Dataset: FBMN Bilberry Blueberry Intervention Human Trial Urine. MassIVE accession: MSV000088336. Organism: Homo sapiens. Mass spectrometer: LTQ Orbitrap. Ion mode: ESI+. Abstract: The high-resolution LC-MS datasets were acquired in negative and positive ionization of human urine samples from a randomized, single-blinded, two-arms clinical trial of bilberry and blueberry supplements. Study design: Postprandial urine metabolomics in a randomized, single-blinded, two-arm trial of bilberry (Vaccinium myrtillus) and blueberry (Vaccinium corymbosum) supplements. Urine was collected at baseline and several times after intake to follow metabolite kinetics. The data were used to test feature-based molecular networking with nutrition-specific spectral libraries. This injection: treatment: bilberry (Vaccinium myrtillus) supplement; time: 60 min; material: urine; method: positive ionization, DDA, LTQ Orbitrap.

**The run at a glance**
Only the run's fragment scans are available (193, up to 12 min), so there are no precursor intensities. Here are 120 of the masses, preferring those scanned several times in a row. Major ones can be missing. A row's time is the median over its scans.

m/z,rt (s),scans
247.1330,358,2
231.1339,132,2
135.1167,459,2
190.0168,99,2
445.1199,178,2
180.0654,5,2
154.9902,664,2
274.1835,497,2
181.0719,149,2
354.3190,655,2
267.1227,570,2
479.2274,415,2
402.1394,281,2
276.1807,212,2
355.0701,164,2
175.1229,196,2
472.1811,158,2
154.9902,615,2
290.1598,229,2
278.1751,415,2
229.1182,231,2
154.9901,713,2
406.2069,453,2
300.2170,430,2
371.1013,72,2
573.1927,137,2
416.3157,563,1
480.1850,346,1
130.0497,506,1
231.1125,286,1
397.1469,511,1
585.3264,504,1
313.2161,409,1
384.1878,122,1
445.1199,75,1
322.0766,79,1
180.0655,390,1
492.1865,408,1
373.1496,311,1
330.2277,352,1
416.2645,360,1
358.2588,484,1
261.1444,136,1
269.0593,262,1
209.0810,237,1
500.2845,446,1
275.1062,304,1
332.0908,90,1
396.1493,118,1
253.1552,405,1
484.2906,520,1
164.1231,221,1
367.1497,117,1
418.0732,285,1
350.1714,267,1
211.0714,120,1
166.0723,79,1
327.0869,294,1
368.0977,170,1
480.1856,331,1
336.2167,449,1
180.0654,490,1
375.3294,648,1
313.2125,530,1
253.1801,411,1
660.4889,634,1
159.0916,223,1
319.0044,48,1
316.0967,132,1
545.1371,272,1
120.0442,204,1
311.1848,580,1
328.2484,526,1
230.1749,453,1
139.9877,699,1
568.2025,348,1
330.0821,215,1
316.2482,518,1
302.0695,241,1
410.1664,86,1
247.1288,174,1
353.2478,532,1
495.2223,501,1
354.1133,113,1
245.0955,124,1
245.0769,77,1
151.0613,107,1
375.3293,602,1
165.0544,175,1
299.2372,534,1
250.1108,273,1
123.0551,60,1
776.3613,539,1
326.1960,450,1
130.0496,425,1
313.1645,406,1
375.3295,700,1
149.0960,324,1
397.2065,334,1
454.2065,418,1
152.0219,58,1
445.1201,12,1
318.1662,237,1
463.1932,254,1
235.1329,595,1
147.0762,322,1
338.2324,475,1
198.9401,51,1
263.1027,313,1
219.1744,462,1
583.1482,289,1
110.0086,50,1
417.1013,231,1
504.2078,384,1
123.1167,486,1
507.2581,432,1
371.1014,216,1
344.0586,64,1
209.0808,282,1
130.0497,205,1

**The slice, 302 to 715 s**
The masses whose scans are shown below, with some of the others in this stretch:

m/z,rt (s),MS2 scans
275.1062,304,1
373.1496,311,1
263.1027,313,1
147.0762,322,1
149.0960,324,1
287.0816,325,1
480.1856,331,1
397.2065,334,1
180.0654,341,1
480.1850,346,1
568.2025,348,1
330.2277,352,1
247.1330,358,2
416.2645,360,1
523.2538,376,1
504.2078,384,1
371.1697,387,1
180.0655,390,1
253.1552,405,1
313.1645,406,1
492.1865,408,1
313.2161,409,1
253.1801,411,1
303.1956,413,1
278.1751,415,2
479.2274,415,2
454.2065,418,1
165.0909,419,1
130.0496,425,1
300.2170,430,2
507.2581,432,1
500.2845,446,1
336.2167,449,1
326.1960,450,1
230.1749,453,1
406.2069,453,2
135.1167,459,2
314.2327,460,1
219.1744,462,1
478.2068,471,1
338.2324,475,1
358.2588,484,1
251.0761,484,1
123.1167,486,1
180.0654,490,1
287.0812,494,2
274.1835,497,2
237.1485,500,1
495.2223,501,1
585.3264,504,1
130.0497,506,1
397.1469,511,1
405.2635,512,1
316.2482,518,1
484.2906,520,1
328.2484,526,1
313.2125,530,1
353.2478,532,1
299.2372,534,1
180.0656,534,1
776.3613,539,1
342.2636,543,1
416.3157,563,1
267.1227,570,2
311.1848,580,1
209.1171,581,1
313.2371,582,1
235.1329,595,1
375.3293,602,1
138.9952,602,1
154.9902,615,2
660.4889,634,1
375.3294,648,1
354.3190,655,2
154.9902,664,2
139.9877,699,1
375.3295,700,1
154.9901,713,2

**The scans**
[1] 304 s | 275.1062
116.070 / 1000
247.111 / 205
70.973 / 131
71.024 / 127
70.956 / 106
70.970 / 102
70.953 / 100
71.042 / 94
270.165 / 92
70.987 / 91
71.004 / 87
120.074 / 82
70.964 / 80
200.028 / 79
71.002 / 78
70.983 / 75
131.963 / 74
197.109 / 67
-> C11H19N2O4S+; most likely C11H18N2O4S as [M+H]+. No structure assigned. Estimated probability 0.84. Likely class: Carboxylic acids and derivatives. This scan alone may not settle the call.
Peak formulas, by exact mass:
  71.024: C2H3N2O+
  116.070: C5H10NO2+
  197.109: C10H17N2S+
  247.111: C10H19N2O3S+
Chance of each structure for C11H18N2O4S [M+H]+:
  0.14 CSCCC(NC=O)C(=O)N1CCCC1C(=O)O (in silico)
  0.86 not listed

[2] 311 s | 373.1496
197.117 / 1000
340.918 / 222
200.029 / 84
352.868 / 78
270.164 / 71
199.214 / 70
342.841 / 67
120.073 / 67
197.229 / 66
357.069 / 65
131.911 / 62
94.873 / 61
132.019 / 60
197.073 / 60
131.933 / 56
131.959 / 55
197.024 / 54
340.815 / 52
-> Ion formula probably C17H25O9+. Estimated probability 0.57.
Peak formulas, by exact mass:
  197.117: C11H17O3+

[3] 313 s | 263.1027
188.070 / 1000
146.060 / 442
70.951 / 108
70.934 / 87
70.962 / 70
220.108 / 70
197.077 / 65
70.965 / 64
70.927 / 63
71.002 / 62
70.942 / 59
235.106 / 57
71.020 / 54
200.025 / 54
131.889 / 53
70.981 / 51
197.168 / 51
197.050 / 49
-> [M+H]+ of C13H14N2O4; probably Konbamidin, O=C(O)CNC(Cc1c[nH]c2ccccc12)C(=O)O or a near isomer. Estimated probability 0.71.
Peak formulas, by exact mass:
  146.060: C9H8NO+
  188.070: C11H10NO2+
  235.106: C12H15N2O3+
Chance of each structure for C13H14N2O4 [M+H]+:
  0.43 Konbamidin, O=C(O)CNC(Cc1c[nH]c2ccccc12)C(=O)O
  0.57 not listed

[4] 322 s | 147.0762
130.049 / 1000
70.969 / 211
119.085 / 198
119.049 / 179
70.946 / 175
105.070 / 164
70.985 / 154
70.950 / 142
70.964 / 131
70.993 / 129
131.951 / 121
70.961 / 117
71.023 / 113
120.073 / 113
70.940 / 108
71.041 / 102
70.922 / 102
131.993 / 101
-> Ion formula C5H11N2O3+; adduct and structure open. Much of the strong signal is not assigned to this ion.

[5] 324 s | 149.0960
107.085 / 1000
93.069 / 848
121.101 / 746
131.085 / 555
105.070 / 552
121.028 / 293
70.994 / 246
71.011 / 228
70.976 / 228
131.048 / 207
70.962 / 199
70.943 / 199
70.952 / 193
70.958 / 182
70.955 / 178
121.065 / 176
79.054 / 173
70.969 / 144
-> Ion formula C10H13O+; adduct and structure open. Estimated probability 0.99.
Peak formulas, by exact mass:
  79.054: C6H7+
  93.069: C7H9+
  105.070: C8H9+
  107.085: C8H11+
  121.065: C8H9O+
  121.101: C9H13+
  131.085: C10H11+

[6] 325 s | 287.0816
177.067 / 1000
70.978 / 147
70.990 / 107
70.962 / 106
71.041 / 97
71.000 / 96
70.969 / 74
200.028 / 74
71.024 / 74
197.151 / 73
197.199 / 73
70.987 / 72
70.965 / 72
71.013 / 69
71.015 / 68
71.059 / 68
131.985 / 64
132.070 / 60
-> Ion formula probably C9H21O6P2+. This scan alone may not settle the call. Estimated probability 0.66.
Peak formulas, by exact mass:
  71.013: C3H3O2+
  177.067: C7H14O3P+
Chance of each structure for C9H20O6P2 [M+H]+:
  0.24 CCC1(COP(C)(=O)OC)COP(C)(=O)OC1
  0.76 not listed

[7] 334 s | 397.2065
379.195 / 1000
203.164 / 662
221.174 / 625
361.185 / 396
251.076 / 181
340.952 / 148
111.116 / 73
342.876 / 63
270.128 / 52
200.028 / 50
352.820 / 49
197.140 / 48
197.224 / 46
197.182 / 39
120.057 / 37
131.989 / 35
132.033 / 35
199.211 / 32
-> C17H33O10+; most likely C17H32O10 as [M+H]+. No structure assigned. Estimated probability 0.83.
Peak formulas, by exact mass:
  111.116: C8H15+
  203.164: C11H23O3+
  221.174: C11H25O4+
  251.076: C9H15O8+
  361.185: C17H29O8+
  379.195: C17H31O9+

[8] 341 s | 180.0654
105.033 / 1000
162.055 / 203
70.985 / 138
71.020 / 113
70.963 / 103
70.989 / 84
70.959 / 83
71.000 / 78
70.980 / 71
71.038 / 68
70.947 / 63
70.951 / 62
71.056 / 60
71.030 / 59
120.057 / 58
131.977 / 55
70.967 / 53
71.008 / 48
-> [M+H]+ of C9H9NO3; a weak lead is Hippuric acid, O=C(O)CNC(=O)c1ccccc1 or something close to it. Estimated probability 0.58. Likely class: Benzene and substituted derivatives.
Peak formulas, by exact mass:
  105.033: C7H5O+
  162.055: C9H8NO2+
Chance of each structure for C9H9NO3 [M+H]+:
  0.21 Hippuric acid, O=C(O)CNC(=O)c1ccccc1
  0.79 not listed

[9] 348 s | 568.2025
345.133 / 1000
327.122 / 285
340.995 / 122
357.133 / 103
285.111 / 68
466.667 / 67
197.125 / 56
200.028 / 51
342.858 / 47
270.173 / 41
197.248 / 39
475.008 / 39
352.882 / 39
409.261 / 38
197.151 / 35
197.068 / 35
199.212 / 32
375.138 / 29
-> C26H34NO13+; most likely C26H30O13 as [M+NH4]+. No structure assigned. This scan alone may not settle the call. Estimated probability 0.73.
Peak formulas, by exact mass:
  285.111: C17H17O4+
  327.122: C19H19O5+
  345.133: C19H21O6+
  357.133: C20H21O6+

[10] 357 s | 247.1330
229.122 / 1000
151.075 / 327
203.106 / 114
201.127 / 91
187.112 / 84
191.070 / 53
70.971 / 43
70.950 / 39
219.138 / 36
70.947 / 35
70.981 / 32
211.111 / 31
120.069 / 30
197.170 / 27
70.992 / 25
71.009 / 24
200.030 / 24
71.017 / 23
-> Ion formula C15H19O3+; adduct and structure open. Estimated probability 1.00.
Peak formulas, by exact mass:
  151.075: C9H11O2+
  187.112: C13H15O+
  191.070: C11H11O3+
  201.127: C14H17O+
  203.106: C13H15O2+
  229.122: C15H17O2+

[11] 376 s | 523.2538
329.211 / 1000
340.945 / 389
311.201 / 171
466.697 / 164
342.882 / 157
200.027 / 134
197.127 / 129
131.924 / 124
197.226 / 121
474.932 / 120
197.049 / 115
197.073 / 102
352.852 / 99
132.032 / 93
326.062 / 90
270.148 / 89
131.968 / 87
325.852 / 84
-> Ion formula probably C27H39O10+.

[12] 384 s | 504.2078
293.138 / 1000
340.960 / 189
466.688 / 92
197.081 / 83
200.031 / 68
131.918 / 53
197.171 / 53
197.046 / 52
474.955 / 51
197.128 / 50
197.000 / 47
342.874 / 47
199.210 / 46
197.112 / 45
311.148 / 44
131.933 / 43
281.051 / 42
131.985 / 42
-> C22H34NO12+; most likely C22H30O12 as [M+NH4]+. No structure assigned. This scan alone may not settle the call. Estimated probability 0.72.
Peak formulas, by exact mass:
  197.081: C10H13O4+
  293.138: C16H21O5+
  311.148: C16H23O6+

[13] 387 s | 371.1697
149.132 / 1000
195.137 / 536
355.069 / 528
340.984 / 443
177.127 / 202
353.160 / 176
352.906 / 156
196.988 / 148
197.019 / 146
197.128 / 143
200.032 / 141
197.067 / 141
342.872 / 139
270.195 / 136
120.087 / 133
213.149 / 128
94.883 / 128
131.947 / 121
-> Ion formula C18H27O8+; adduct and structure open. Much of the strong signal is not assigned to this ion.

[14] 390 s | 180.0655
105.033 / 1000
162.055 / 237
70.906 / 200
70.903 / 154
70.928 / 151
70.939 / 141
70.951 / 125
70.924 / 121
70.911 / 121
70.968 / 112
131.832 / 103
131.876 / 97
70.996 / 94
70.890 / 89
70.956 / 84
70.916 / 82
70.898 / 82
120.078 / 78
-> Tentatively Hippuric acid, O=C(O)CNC(=O)c1ccccc1 (C9H9NO3, [M+H]+). Estimated probability 0.56.
Peak formulas, by exact mass:
  105.033: C7H5O+
  162.055: C9H8NO2+
Chance of each structure for C9H9NO3 [M+H]+:
  0.56 Hippuric acid, O=C(O)CNC(=O)c1ccccc1
  0.44 not listed

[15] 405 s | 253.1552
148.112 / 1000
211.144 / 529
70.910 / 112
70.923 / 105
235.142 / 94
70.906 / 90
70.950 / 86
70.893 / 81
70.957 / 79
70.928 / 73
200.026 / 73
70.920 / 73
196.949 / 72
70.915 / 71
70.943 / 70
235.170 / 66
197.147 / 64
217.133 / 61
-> Ion formula probably C13H21N2O3+. This scan alone may not settle the call. Estimated probability 0.76.
Peak formulas, by exact mass:
  148.112: C10H14N+
  211.144: C11H19N2O2+
  217.133: C13H17N2O+

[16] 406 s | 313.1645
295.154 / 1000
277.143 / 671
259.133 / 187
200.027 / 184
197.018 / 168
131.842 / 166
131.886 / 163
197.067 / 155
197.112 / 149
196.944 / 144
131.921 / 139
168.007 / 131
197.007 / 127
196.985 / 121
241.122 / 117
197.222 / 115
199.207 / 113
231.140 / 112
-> C16H25O6+; most likely C16H24O6 as [M+H]+. No structure assigned.

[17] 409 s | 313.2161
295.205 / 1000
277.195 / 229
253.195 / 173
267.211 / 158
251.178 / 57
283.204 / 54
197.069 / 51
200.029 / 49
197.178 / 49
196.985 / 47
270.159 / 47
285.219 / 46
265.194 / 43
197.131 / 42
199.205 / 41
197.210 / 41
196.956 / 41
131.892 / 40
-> Ion formula C21H29O2+; adduct and structure open. Estimated probability 1.00.
Peak formulas, by exact mass:
  197.131: C15H17+
  251.178: C19H23+
  253.195: C19H25+
  265.194: C20H25+
  267.211: C20H27+
  277.195: C21H25+
  283.204: C20H27O+
  295.205: C21H27O+

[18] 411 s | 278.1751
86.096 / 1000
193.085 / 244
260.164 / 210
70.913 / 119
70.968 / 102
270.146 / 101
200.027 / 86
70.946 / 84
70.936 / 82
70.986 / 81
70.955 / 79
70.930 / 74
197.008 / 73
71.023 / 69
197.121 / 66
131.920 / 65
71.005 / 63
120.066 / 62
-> C16H24NO3+; most likely C16H23NO3 as [M+H]+. No structure assigned. Estimated probability 0.76.
Peak formulas, by exact mass:
  86.096: C5H12N+
  120.066: C4H10NO3+
  193.085: C11H13O3+
  260.164: C16H22NO2+

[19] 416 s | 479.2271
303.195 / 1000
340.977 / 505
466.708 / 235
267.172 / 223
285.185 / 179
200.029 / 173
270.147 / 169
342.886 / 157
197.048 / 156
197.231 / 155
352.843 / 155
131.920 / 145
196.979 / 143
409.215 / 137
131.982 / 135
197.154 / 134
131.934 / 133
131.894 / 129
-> Ion formula probably C25H35O9+. Much of the strong signal is not assigned to this ion.

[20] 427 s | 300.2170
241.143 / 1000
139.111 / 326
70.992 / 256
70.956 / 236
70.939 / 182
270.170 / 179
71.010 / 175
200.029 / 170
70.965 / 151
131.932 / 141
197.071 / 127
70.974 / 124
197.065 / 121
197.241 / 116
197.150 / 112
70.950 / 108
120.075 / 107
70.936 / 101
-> Ion formula probably C16H30NO4+. Much of the strong signal is not assigned to this ion.

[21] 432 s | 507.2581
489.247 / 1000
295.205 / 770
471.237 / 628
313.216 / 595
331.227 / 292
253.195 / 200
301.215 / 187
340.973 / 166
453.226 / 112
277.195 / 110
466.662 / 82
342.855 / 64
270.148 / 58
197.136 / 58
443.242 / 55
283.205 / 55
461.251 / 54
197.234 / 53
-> Ion formula probably C27H39O9+. Estimated probability 0.67.
Peak formulas, by exact mass:
  253.195: C19H25+
  277.195: C21H25+
  283.205: C20H27O+
  295.205: C21H27O+
  301.215: C20H29O2+
  313.216: C21H29O2+
  331.227: C21H31O3+
  443.242: C26H35O6+
  453.226: C27H33O6+
  461.251: C26H37O7+
  471.237: C27H35O7+
  489.247: C27H37O8+

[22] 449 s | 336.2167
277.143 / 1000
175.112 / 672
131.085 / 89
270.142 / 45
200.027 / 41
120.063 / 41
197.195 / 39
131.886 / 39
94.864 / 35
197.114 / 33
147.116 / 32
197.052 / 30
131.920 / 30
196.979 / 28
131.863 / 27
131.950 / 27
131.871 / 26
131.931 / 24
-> Ion formula probably C19H30NO4+. This scan alone may not settle the call. Estimated probability 0.89.
Peak formulas, by exact mass:
  131.085: C10H11+
  175.112: C12H15O+
  277.143: C16H21O4+

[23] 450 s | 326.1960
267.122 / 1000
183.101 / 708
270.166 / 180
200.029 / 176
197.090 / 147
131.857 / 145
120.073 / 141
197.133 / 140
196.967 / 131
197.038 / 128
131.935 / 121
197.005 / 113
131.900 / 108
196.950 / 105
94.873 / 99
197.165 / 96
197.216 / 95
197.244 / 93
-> Ion formula probably C17H28NO5+. Estimated probability 0.89. Likely class: Fatty Acyls.
Peak formulas, by exact mass:
  183.101: C10H15O3+
  267.122: C14H19O5+

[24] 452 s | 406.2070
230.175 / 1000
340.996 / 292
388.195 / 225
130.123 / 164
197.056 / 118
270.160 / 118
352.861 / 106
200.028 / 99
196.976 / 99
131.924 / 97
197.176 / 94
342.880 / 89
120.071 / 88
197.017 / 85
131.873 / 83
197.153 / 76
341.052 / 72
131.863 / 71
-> Ion formula probably C18H32NO9+. Estimated probability 0.85.
Peak formulas, by exact mass:
  130.123: C7H16NO+
  197.153: C12H21O2+
  230.175: C12H24NO3+
  388.195: C18H30NO8+

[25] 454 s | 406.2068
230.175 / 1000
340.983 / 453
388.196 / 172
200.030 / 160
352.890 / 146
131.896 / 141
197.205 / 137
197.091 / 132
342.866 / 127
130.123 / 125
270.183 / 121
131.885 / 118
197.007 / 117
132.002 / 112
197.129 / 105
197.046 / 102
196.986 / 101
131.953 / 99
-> C18H32NO9+; most likely C18H31NO9 as [M+H]+. No structure assigned.

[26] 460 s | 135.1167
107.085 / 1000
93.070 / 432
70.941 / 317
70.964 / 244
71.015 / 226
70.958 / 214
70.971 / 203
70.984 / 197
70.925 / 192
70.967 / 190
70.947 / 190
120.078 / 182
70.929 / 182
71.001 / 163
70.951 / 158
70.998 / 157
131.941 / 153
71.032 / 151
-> Ion formula C10H15+; adduct and structure open. Possibly formed in the source. Much of the strong signal is not assigned to this ion.

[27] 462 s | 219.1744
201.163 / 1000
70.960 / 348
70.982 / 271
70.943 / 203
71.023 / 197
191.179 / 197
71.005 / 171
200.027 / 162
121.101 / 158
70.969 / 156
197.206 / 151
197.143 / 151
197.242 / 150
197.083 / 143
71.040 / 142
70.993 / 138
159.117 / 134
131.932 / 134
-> Ion formula C15H23O+; adduct and structure open. Much of the strong signal is not assigned to this ion.

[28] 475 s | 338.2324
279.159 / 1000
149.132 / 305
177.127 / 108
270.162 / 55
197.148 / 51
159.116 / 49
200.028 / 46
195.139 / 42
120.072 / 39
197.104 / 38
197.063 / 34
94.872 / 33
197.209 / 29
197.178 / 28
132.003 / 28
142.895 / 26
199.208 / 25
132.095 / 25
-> Ion formula C19H32NO4+; adduct and structure open. Estimated probability 1.00. Likely class: Fatty Acyls.
Peak formulas, by exact mass:
  149.132: C11H17+
  159.116: C12H15+
  177.127: C12H17O+
  279.159: C16H23O4+

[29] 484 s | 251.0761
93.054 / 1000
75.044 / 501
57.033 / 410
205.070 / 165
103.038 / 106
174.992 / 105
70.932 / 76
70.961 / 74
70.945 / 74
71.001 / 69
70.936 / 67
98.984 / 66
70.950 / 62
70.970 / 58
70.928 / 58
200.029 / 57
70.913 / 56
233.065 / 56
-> C9H15O8+; most likely C9H14O8 as [M+H]+. No structure assigned. Estimated probability 0.73.
Peak formulas, by exact mass:
  57.033: C3H5O+
  75.044: C3H7O2+
  93.054: C3H9O3+
  103.038: C4H7O3+
  205.070: C8H13O6+
  233.065: C9H13O7+

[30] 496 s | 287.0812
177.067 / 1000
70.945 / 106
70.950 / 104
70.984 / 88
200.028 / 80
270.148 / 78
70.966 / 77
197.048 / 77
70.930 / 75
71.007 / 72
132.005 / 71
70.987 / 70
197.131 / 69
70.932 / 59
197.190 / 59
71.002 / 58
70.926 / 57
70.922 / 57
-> Ion formula probably C9H21O6P2+. This scan alone may not settle the call. Estimated probability 0.72.
Peak formulas, by exact mass:
  177.067: C7H14O3P+
  197.048: C6H15O3P2+
Chance of each structure for C9H20O6P2 [M+H]+:
  0.24 CCC1(COP(C)(=O)OC)COP(C)(=O)OC1
  0.76 not listed

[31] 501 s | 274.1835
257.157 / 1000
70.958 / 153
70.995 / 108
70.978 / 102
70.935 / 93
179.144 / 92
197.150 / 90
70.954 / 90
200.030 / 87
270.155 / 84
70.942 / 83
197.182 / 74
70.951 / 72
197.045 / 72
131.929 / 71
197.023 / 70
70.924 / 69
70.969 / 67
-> Ion formula probably C14H28NO2S+. Estimated probability 0.79.
Peak formulas, by exact mass:
  70.995: C3H3S+
  257.157: C14H25O2S+

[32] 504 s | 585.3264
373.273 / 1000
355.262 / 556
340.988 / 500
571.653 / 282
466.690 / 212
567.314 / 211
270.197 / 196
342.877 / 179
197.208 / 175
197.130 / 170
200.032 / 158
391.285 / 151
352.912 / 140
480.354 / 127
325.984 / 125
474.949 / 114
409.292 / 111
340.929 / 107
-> [M+H]+ of C30H48O11; a weak lead is Cholic acid glucuronide, CC(CCC(=O)O)C1CCC2C3C(O)CC4CC(OC5OC(C(=O)O)C(O)C(O)C5O)CCC4(C)C3CC(O)C12C or something close to it. Estimated probability 0.57. Likely class: Steroids and steroid derivatives.
Peak formulas, by exact mass:
  270.197: C19H26O+•
  355.262: C24H35O2+
  373.273: C24H37O3+
  391.285: C24H39O4+
  567.314: C30H47O10+

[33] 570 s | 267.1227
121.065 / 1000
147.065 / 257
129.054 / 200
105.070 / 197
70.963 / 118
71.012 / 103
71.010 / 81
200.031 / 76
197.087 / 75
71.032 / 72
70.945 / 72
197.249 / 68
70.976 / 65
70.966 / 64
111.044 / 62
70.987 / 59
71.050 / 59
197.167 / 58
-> C14H19O5+; most likely C14H18O5 as [M+H]+. No structure assigned. This scan alone may not settle the call. Estimated probability 0.73.
Peak formulas, by exact mass:
  71.012: C3H3O2+
  105.070: C8H9+
  111.044: C6H7O2+
  121.065: C8H9O+
  129.054: C6H9O3+
  147.065: C6H11O4+

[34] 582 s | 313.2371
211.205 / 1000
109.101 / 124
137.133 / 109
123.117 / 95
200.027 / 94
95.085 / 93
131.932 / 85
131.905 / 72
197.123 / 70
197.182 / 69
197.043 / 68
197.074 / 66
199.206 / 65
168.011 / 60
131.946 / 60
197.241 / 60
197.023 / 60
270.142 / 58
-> Ion formula C18H33O4+; adduct and structure open. Estimated probability 0.98.
Peak formulas, by exact mass:
  95.085: C7H11+
  109.101: C8H13+
  123.117: C9H15+
  137.133: C10H17+
  211.205: C14H27O+

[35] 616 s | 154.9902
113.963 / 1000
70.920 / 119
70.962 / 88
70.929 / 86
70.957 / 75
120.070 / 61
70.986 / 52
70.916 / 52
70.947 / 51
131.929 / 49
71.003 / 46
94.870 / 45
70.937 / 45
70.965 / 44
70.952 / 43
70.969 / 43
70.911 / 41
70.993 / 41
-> Likely inorganic or metal-containing ion. Estimated probability 0.80.

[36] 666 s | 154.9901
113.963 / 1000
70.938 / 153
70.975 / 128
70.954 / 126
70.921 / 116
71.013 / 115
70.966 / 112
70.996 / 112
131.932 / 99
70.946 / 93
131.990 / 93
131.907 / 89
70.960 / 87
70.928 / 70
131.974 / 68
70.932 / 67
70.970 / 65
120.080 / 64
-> Likely inorganic or metal-containing ion. Estimated probability 0.80.

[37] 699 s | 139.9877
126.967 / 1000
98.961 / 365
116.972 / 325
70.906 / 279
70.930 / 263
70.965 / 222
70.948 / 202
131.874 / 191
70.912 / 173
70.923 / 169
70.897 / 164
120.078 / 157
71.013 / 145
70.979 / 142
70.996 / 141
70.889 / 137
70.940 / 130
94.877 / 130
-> Likely inorganic or metal-containing ion. Estimated probability 0.65.

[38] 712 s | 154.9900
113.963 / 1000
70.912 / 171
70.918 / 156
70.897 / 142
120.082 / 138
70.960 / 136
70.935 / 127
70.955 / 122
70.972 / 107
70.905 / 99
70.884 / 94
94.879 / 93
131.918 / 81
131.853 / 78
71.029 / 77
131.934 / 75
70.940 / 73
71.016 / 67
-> Likely inorganic or metal-containing ion. Estimated probability 0.80.

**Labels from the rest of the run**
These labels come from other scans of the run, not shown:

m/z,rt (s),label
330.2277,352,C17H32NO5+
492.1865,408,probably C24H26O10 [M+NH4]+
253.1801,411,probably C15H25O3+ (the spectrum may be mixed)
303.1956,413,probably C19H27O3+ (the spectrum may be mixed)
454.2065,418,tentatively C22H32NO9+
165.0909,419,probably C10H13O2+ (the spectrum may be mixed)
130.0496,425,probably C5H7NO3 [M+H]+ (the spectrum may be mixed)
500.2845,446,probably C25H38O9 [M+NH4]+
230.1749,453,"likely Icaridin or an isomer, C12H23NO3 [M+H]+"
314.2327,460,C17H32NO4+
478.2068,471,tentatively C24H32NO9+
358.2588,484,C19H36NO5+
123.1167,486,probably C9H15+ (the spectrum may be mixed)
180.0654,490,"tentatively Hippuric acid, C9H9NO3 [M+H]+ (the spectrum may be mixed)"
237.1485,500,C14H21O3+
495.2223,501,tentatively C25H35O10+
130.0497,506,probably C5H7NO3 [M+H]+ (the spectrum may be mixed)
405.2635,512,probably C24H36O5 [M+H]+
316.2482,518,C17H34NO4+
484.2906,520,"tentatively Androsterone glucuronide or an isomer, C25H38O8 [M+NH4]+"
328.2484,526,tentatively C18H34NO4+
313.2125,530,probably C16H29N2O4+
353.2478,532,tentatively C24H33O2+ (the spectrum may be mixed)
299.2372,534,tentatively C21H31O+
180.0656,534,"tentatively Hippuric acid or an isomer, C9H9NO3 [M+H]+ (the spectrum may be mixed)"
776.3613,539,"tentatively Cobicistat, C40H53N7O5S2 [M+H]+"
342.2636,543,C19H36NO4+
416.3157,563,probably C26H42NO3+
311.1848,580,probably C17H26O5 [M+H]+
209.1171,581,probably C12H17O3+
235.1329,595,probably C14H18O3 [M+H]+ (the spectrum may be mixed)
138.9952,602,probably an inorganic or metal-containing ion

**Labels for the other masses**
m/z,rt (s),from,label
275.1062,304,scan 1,probably C11H18N2O4S [M+H]+
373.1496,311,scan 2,tentatively C17H25O9+
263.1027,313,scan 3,"likely Konbamidin or an isomer, C13H14N2O4 [M+H]+"
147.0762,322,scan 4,probably C5H11N2O3+ (the spectrum may be mixed)
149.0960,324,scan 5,C10H13O+
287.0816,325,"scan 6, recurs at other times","tentatively C9H21O6P2+ (perhaps background, or a peak's tail)"
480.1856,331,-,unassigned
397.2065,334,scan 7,probably C17H32O10 [M+H]+
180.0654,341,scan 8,"tentatively Hippuric acid or an isomer, C9H9NO3 [M+H]+"
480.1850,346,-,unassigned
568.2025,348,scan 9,probably C26H30O13 [M+NH4]+
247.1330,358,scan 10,C15H19O3+
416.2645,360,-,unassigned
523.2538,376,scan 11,tentatively C27H39O10+
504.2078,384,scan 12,probably C22H30O12 [M+NH4]+
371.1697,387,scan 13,probably C18H27O8+ (the spectrum may be mixed)
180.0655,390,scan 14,"tentatively Hippuric acid, C9H9NO3 [M+H]+"
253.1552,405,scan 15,tentatively C13H21N2O3+
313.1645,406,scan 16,probably C16H24O6 [M+H]+
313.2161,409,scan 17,C21H29O2+
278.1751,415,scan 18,probably C16H23NO3 [M+H]+
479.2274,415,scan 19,tentatively C25H35O9+ (the spectrum may be mixed)
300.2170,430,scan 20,tentatively C16H30NO4+ (the spectrum may be mixed)
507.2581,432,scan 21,tentatively C27H39O9+
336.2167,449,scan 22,tentatively C19H30NO4+
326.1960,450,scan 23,tentatively C17H28NO5+
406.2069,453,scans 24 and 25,probably C18H31NO9 [M+H]+
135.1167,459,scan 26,probably C10H15+ (the spectrum may be mixed)
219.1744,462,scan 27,probably C15H23O+ (the spectrum may be mixed)
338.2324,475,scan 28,C19H32NO4+
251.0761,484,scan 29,probably C9H14O8 [M+H]+
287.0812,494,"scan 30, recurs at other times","tentatively C9H21O6P2+ (perhaps background, or a peak's tail)"
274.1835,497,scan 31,tentatively C14H28NO2S+
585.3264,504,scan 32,"tentatively Cholic acid glucuronide or an isomer, C30H48O11 [M+H]+"
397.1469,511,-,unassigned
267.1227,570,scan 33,probably C14H18O5 [M+H]+
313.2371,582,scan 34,C18H33O4+
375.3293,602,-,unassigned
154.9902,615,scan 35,probably an inorganic or metal-containing ion
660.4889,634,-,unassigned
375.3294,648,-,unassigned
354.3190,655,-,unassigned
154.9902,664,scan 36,probably an inorganic or metal-containing ion
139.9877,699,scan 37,probably an inorganic or metal-containing ion
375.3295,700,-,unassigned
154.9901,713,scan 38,probably an inorganic or metal-containing ion